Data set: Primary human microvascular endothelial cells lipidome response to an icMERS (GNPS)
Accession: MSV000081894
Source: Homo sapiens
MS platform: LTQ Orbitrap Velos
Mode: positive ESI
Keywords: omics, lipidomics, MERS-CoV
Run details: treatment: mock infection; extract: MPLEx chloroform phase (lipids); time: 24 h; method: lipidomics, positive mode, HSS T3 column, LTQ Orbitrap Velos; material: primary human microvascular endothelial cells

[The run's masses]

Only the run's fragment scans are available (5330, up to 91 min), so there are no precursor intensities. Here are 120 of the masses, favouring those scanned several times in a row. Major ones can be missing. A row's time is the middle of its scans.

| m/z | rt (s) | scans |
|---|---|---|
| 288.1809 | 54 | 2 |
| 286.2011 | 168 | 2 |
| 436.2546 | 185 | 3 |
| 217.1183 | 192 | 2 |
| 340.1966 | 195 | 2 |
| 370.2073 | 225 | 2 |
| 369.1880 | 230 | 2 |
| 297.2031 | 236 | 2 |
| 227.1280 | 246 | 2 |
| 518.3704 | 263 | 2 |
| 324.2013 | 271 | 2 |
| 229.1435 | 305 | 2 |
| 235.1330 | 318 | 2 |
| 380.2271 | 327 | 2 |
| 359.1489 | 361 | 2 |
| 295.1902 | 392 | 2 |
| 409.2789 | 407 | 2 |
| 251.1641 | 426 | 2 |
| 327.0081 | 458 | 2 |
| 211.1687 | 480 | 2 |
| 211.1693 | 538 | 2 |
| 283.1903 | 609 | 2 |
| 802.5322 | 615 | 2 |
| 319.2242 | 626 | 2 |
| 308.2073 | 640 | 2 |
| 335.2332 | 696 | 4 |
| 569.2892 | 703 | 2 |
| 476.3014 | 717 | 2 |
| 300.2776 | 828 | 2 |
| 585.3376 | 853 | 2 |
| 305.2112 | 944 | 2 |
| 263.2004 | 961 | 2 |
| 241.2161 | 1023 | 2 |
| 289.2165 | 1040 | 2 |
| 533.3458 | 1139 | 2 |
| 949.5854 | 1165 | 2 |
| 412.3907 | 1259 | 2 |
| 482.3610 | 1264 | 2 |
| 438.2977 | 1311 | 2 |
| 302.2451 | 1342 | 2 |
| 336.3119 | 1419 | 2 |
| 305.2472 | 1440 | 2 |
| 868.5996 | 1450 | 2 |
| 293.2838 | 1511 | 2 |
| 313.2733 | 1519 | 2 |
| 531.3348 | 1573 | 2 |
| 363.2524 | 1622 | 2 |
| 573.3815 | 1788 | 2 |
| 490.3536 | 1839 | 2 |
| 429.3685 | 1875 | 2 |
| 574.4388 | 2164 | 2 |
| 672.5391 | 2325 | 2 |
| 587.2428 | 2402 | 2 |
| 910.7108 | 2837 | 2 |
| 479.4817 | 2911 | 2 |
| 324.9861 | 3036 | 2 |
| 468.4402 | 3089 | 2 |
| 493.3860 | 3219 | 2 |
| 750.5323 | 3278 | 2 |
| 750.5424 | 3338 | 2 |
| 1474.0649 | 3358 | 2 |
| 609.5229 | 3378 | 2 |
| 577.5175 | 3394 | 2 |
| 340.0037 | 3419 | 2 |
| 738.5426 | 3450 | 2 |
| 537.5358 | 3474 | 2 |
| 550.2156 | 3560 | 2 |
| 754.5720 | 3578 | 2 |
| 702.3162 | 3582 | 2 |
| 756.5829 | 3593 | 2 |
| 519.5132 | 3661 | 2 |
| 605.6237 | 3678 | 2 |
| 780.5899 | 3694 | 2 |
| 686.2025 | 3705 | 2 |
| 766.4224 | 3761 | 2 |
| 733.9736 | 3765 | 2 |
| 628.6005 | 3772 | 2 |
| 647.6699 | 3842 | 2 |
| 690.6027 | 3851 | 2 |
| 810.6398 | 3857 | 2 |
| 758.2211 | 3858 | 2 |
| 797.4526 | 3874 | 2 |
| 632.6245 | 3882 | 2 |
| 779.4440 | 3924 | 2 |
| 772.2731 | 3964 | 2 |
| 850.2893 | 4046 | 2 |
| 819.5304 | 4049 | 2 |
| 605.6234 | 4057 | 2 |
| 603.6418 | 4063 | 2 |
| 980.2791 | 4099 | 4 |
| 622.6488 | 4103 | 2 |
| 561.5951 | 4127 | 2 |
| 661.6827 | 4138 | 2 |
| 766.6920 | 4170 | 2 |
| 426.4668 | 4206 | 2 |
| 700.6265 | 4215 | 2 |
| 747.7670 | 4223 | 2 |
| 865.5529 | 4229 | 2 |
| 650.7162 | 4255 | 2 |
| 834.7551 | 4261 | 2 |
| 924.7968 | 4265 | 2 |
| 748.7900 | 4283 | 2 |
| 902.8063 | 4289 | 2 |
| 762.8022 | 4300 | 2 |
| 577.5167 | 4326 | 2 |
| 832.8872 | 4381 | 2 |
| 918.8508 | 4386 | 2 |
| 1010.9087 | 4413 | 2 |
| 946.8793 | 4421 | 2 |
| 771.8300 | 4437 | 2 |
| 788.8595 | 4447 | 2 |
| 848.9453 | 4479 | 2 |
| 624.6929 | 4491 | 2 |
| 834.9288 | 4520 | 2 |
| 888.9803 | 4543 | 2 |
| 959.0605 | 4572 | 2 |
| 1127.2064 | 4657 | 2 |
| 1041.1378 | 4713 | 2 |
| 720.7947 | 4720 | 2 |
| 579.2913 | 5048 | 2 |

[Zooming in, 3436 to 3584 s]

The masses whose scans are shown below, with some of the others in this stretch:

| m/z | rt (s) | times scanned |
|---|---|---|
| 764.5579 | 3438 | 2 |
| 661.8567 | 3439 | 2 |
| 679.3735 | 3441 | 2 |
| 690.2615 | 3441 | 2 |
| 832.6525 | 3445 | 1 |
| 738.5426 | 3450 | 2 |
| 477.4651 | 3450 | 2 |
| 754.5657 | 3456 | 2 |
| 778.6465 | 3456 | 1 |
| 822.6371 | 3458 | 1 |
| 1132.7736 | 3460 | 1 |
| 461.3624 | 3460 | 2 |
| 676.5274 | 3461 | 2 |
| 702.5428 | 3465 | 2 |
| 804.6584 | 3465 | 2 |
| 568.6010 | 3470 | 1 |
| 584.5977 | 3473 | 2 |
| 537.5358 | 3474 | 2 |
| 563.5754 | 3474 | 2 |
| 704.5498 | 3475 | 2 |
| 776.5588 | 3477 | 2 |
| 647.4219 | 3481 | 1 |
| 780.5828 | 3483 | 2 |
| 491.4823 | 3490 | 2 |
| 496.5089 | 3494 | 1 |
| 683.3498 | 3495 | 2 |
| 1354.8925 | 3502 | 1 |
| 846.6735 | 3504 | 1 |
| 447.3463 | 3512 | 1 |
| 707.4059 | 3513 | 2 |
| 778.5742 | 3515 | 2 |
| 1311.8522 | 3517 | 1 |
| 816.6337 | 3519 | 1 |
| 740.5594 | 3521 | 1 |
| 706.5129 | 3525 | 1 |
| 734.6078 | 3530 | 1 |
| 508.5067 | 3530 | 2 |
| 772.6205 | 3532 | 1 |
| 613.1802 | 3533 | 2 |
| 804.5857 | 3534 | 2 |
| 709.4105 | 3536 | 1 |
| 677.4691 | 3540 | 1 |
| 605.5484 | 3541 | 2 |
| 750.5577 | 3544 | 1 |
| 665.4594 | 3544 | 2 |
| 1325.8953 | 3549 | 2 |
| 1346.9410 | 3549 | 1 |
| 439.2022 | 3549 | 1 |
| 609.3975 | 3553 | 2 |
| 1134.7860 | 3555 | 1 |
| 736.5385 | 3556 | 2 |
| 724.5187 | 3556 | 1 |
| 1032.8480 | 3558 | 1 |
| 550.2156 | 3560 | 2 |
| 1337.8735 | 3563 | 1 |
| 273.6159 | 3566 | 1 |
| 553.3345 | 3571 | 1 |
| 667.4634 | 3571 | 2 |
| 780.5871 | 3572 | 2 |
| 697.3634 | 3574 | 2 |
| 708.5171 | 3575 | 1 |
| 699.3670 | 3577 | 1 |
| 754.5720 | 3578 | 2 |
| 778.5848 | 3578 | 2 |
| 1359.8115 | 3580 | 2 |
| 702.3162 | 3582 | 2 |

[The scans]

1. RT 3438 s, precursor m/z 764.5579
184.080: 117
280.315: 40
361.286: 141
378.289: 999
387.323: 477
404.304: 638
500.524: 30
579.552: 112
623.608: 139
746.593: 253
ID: Tentatively the lipid PC 36:4 (C44H80NO8P, [M+H-H2O]+).
Peak formulas, by exact mass:
- m/z 361.286 C20H42O3P+
- m/z 579.552 C41H71O+

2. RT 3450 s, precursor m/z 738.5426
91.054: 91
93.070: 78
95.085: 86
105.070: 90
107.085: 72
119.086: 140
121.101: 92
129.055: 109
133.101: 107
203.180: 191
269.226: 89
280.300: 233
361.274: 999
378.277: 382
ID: Composition C42H77NO7P+; not identified further.
Peak formulas, by exact mass:
- m/z 91.054 C7H7+
- m/z 93.070 C7H9+
- m/z 95.085 C7H11+
- m/z 105.070 C8H9+
- m/z 107.085 C8H11+
- m/z 119.086 C9H11+
- m/z 121.101 C9H13+
- m/z 129.055 C6H9O3+
- m/z 133.101 C10H13+
- m/z 203.180 C15H23+
- m/z 269.226 C20H29+
- m/z 280.300 C19H38N+
- m/z 361.274 C23H37O3+
- m/z 378.277 C19H41NO4P+

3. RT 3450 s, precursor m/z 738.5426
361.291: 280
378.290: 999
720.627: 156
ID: Composition C42H77NO7P+; not identified further. This scan alone may not settle the call.

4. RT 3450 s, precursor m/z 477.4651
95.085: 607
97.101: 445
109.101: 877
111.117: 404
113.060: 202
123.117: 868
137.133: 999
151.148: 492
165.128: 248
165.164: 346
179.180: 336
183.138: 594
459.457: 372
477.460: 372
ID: Composition C32H61O2+; not identified further.
Peak formulas, by exact mass:
- m/z 95.085 C7H11+
- m/z 97.101 C7H13+
- m/z 109.101 C8H13+
- m/z 111.117 C8H15+
- m/z 113.060 C6H9O2+
- m/z 123.117 C9H15+
- m/z 137.133 C10H17+
- m/z 151.148 C11H19+
- m/z 165.128 C11H17O+
- m/z 165.164 C12H21+
- m/z 179.180 C13H23+
- m/z 183.138 C11H19O2+
- m/z 459.457 C32H59O+ loss of H2O

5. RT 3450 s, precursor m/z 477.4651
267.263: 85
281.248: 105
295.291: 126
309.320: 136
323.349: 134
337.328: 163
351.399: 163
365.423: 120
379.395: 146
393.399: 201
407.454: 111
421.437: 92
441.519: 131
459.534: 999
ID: Composition C32H61O2+; not identified further. This scan alone may not settle the call. Some main peaks are unassigned, so the spectrum may be mixed.

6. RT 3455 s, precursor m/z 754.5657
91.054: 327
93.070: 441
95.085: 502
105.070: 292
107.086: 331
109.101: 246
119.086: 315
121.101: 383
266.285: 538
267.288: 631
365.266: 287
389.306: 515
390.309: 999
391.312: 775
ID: Low-mass fragments fit 121.101 C9H13+, 119.086 C9H11+, 109.101 C8H13+, 107.086 C8H11+, 105.070 C8H9+, 95.085 C7H11+, 93.070 C7H9+, 91.054 C7H7+. Often a marker: 91.054 (benzyl or tropylium); isomers are possible. No confident formula. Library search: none.

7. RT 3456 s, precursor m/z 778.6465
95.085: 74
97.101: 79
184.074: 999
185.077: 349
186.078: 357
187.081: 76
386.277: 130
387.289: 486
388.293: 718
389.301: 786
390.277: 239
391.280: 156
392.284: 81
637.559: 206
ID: Low-mass fragments fit 97.101 C7H13+, 95.085 C7H11+. No confident formula. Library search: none.

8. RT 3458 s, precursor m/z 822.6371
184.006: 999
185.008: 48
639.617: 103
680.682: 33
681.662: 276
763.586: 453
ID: Best ion formula, uncertain: C48H89NO7P+. This scan alone may not settle the call.

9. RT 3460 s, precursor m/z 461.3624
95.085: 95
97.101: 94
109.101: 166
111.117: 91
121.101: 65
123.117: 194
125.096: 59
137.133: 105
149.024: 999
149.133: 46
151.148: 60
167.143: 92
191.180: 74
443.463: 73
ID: Composition C29H49O4+; not identified further.
Peak formulas, by exact mass:
- m/z 95.085 C7H11+
- m/z 97.101 C7H13+
- m/z 109.101 C8H13+
- m/z 111.117 C8H15+
- m/z 121.101 C9H13+
- m/z 123.117 C9H15+
- m/z 125.096 C8H13O+
- m/z 137.133 C10H17+
- m/z 149.024 C8H5O3+
- m/z 149.133 C11H17+
- m/z 151.148 C11H19+
- m/z 167.143 C11H19O+
- m/z 191.180 C14H23+

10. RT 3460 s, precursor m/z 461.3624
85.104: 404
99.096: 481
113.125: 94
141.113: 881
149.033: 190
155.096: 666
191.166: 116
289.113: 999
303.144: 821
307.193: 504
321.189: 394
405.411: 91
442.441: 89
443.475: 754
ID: Composition C29H49O4+; not identified further. This scan alone may not settle the call. Some main peaks are unassigned, so the spectrum may be mixed.

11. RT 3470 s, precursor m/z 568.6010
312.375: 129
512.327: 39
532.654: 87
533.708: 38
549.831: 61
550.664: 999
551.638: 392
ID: Likely inorganic or metal-containing ion.

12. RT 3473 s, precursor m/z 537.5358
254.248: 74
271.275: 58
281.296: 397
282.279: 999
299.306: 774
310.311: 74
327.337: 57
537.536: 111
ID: Tentatively N-[2-(hexadecanoylamino)ethyl]hexadecanamide, CCCCCCCCCCCCCCCC(=O)NCCNC(=O)CCCCCCCCCCCCCCC or a related isomer (C34H68N2O2, [M+H]+). Class: Fatty Acyls.
Peak formulas, by exact mass:
- m/z 254.248 C16H32NO+
- m/z 271.275 C16H35N2O+
- m/z 281.296 C18H37N2+
- m/z 282.279 C18H36NO+
- m/z 299.306 C18H39N2O+
- m/z 310.311 C20H40NO+
- m/z 327.337 C20H43N2O+
- m/z 537.536 precursor

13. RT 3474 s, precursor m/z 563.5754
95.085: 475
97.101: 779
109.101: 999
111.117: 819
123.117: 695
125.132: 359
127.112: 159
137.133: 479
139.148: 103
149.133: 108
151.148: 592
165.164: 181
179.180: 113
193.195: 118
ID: Composition C38H75O2+; not identified further.
Peak formulas, by exact mass:
- m/z 95.085 C7H11+
- m/z 97.101 C7H13+
- m/z 109.101 C8H13+
- m/z 111.117 C8H15+
- m/z 123.117 C9H15+
- m/z 125.132 C9H17+
- m/z 127.112 C8H15O+
- m/z 137.133 C10H17+
- m/z 139.148 C10H19+
- m/z 149.133 C11H17+
- m/z 151.148 C11H19+
- m/z 165.164 C12H21+
- m/z 179.180 C13H23+
- m/z 193.195 C14H25+

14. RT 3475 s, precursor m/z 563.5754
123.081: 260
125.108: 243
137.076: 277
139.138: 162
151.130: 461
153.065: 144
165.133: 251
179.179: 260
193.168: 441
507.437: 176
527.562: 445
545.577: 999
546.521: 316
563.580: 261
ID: Composition C38H75O2+; not identified further. This scan alone may not settle the call. Some main peaks are unassigned, so the spectrum may be mixed.

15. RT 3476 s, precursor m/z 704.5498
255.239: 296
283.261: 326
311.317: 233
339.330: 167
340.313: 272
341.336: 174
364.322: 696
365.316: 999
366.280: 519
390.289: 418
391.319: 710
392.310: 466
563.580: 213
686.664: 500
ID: Best ion formula, uncertain: C39H77NO7P+. The selected precursor is its M+2 isotope peak.

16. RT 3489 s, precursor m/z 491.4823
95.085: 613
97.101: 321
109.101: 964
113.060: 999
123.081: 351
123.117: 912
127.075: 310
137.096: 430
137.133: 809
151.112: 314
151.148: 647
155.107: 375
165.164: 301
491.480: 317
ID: Best ion formula, uncertain: C33H63O2+.
Peak formulas, by exact mass:
- m/z 95.085 C7H11+
- m/z 97.101 C7H13+
- m/z 109.101 C8H13+
- m/z 113.060 C6H9O2+
- m/z 123.081 C8H11O+
- m/z 123.117 C9H15+
- m/z 127.075 C7H11O2+
- m/z 137.096 C9H13O+
- m/z 137.133 C10H17+
- m/z 151.112 C10H15O+
- m/z 151.148 C11H19+
- m/z 155.107 C9H15O2+
- m/z 165.164 C12H21+
- m/z 491.480 precursor

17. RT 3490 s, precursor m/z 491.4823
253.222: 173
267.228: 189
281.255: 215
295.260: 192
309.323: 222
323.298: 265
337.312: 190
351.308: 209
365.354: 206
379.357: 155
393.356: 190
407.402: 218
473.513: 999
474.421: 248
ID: Best ion formula, uncertain: C33H63O2+. This scan alone may not settle the call. Some main peaks are unassigned, so the spectrum may be mixed.

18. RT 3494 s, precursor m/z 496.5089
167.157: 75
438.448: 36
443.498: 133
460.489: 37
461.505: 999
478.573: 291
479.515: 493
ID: Best ion formula, uncertain: C32H66NO2+. This scan alone may not settle the call. Some main peaks are unassigned, so the spectrum may be mixed.

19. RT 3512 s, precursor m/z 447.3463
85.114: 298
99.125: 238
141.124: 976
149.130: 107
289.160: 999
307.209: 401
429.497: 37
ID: Best ion formula, uncertain: C28H47O4+. This scan alone may not settle the call. Some main peaks are unassigned, so the spectrum may be mixed.

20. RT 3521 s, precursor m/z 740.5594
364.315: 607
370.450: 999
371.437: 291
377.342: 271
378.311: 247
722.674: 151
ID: Best ion formula, uncertain: C42H79NO7P+. This scan alone may not settle the call. Some main peaks are unassigned, so the spectrum may be mixed.

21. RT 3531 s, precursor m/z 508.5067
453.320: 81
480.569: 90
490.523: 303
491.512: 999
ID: Likely inorganic or metal-containing ion.

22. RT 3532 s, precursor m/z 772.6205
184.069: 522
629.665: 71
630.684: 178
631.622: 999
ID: Best ion formula, uncertain: C44H87NO7P+.

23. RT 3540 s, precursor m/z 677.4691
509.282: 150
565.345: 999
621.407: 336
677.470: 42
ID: Best ion formula, uncertain: C43H66O4P+.
Peak formulas, by exact mass:
- m/z 509.282 C31H42O4P+
- m/z 565.345 C35H50O4P+
- m/z 621.407 C39H58O4P+ loss of C4H8
- m/z 677.470 precursor

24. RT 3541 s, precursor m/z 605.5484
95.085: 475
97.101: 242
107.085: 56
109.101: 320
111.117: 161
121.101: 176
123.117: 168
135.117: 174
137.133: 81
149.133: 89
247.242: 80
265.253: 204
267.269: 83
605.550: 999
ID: Ion C39H73O4+, likely [M+H-H2O]+ of C39H74O5; structure open. Class: Glycerolipids.
Peak formulas, by exact mass:
- m/z 95.085 C7H11+
- m/z 97.101 C7H13+
- m/z 107.085 C8H11+
- m/z 109.101 C8H13+
- m/z 111.117 C8H15+
- m/z 121.101 C9H13+
- m/z 123.117 C9H15+
- m/z 135.117 C10H15+
- m/z 137.133 C10H17+
- m/z 149.133 C11H17+
- m/z 247.242 C18H31+
- m/z 265.253 C18H33O+
- m/z 267.269 C18H35O+
- m/z 605.550 precursor

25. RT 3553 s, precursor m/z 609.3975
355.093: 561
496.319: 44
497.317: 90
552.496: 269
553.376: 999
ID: Best ion formula, uncertain: C38H56O4P+. The selected precursor is its M+2 isotope peak.

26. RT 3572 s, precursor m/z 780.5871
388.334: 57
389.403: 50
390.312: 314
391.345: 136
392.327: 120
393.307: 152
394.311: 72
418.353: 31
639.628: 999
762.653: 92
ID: Composition C45H83NO7P+; not identified further. This scan alone may not settle the call.

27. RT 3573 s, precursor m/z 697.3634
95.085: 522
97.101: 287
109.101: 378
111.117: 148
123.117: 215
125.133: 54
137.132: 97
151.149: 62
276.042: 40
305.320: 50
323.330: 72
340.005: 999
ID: Low-mass fragments fit 151.149 C11H19+, 137.132 C10H17+, 125.133 C9H17+, 123.117 C9H15+, 111.117 C8H15+, 109.101 C8H13+, 97.101 C7H13+, 95.085 C7H11+. No confident formula. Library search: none.

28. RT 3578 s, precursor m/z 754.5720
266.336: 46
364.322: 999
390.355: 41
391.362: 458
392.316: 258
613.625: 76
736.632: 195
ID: Composition C43H81NO7P+; not identified further. Class: Glycerophospholipids. This scan alone may not settle the call.
Peak formulas, by exact mass:
- m/z 364.322 C23H42NO2+
- m/z 392.316 C24H42NO3+

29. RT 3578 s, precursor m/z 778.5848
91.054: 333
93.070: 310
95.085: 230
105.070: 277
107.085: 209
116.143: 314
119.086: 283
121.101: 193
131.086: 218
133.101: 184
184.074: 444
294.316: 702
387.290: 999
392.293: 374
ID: Low-mass fragments fit 133.101 C10H13+, 131.086 C10H11+, 121.101 C9H13+, 119.086 C9H11+, 116.143 C7H18N+, 107.085 C8H11+, 105.070 C8H9+, 95.085 C7H11+, 93.070 C7H9+, 91.054 C7H7+. Often a marker: 91.054 (benzyl or tropylium); isomers are possible. No confident formula. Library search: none.

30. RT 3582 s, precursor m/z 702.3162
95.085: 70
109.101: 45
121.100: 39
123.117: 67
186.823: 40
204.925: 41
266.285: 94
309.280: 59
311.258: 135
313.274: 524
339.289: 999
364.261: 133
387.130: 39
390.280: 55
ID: Low-mass fragments fit 123.117 C9H15+, 95.085 C7H11+. Ranked ion formulas (unconfirmed): C42H44N3O7+ 0.10. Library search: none.

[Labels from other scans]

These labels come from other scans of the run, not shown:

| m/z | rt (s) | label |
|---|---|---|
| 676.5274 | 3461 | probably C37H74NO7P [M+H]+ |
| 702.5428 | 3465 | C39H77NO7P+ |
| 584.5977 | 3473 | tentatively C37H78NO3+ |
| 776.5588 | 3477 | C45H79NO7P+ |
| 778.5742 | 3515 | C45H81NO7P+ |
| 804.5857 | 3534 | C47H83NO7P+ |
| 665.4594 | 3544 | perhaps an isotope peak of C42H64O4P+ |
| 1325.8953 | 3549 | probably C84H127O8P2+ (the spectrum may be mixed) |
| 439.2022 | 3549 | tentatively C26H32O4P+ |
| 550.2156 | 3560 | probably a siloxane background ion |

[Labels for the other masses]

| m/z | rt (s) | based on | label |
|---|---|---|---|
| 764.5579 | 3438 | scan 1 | tentatively PC 36:4, C44H80NO8P [M+H-H2O]+ |
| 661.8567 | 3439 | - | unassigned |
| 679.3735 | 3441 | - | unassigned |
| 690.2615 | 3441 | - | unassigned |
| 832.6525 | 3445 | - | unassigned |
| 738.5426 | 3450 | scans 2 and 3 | C42H77NO7P+ |
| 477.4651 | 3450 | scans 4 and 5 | C32H61O2+ |
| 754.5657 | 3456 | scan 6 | unassigned |
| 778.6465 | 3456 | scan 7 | unassigned |
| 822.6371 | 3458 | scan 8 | tentatively C48H89NO7P+ |
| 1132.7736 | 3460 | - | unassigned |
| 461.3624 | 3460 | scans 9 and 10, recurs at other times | C29H49O4+ (perhaps background, or a peak's tail) |
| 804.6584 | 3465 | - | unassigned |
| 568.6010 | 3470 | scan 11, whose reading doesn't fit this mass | unassigned |
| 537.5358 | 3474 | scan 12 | tentatively N-[2-(hexadecanoylamino)ethyl]hexadecanamide or an isomer, C34H68N2O2 [M+H]+, usually a lab contaminant |
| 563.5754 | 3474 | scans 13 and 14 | C38H75O2+ |
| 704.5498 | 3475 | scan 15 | perhaps an isotope peak of C39H77NO7P+ |
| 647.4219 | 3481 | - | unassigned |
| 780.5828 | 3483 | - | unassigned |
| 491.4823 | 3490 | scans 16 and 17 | tentatively C33H63O2+ |
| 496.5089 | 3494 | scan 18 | tentatively C32H66NO2+ (the spectrum may be mixed) |
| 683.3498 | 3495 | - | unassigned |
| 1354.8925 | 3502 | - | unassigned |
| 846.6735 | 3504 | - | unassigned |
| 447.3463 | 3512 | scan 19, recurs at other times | tentatively C28H47O4+ (the spectrum may be mixed) (perhaps background, or a peak's tail) |
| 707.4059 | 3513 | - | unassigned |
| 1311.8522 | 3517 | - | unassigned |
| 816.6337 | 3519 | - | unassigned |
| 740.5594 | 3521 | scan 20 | tentatively C42H79NO7P+ (the spectrum may be mixed) |
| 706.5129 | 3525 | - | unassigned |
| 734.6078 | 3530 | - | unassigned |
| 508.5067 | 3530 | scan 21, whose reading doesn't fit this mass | unassigned |
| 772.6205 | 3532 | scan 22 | tentatively C44H87NO7P+ |
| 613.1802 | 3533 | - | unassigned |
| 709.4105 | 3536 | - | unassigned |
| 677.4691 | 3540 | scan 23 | tentatively C43H66O4P+ |
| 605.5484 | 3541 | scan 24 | probably C39H74O5 [M+H-H2O]+ |
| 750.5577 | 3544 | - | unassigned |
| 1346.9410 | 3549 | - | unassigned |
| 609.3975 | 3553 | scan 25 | perhaps an isotope peak of C38H56O4P+ |
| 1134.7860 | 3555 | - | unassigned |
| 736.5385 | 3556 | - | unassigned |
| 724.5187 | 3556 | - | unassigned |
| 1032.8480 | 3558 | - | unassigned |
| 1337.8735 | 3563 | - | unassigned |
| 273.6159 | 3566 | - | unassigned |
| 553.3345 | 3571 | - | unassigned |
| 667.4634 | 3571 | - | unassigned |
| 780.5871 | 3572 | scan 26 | probably C45H83NO7P+ |
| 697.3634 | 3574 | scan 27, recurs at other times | unassigned (perhaps background, or a peak's tail) |
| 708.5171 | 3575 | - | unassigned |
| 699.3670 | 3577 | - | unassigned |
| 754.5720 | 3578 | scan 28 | probably C43H81NO7P+ |
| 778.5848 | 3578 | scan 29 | unassigned |
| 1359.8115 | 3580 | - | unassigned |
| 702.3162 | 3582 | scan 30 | unassigned |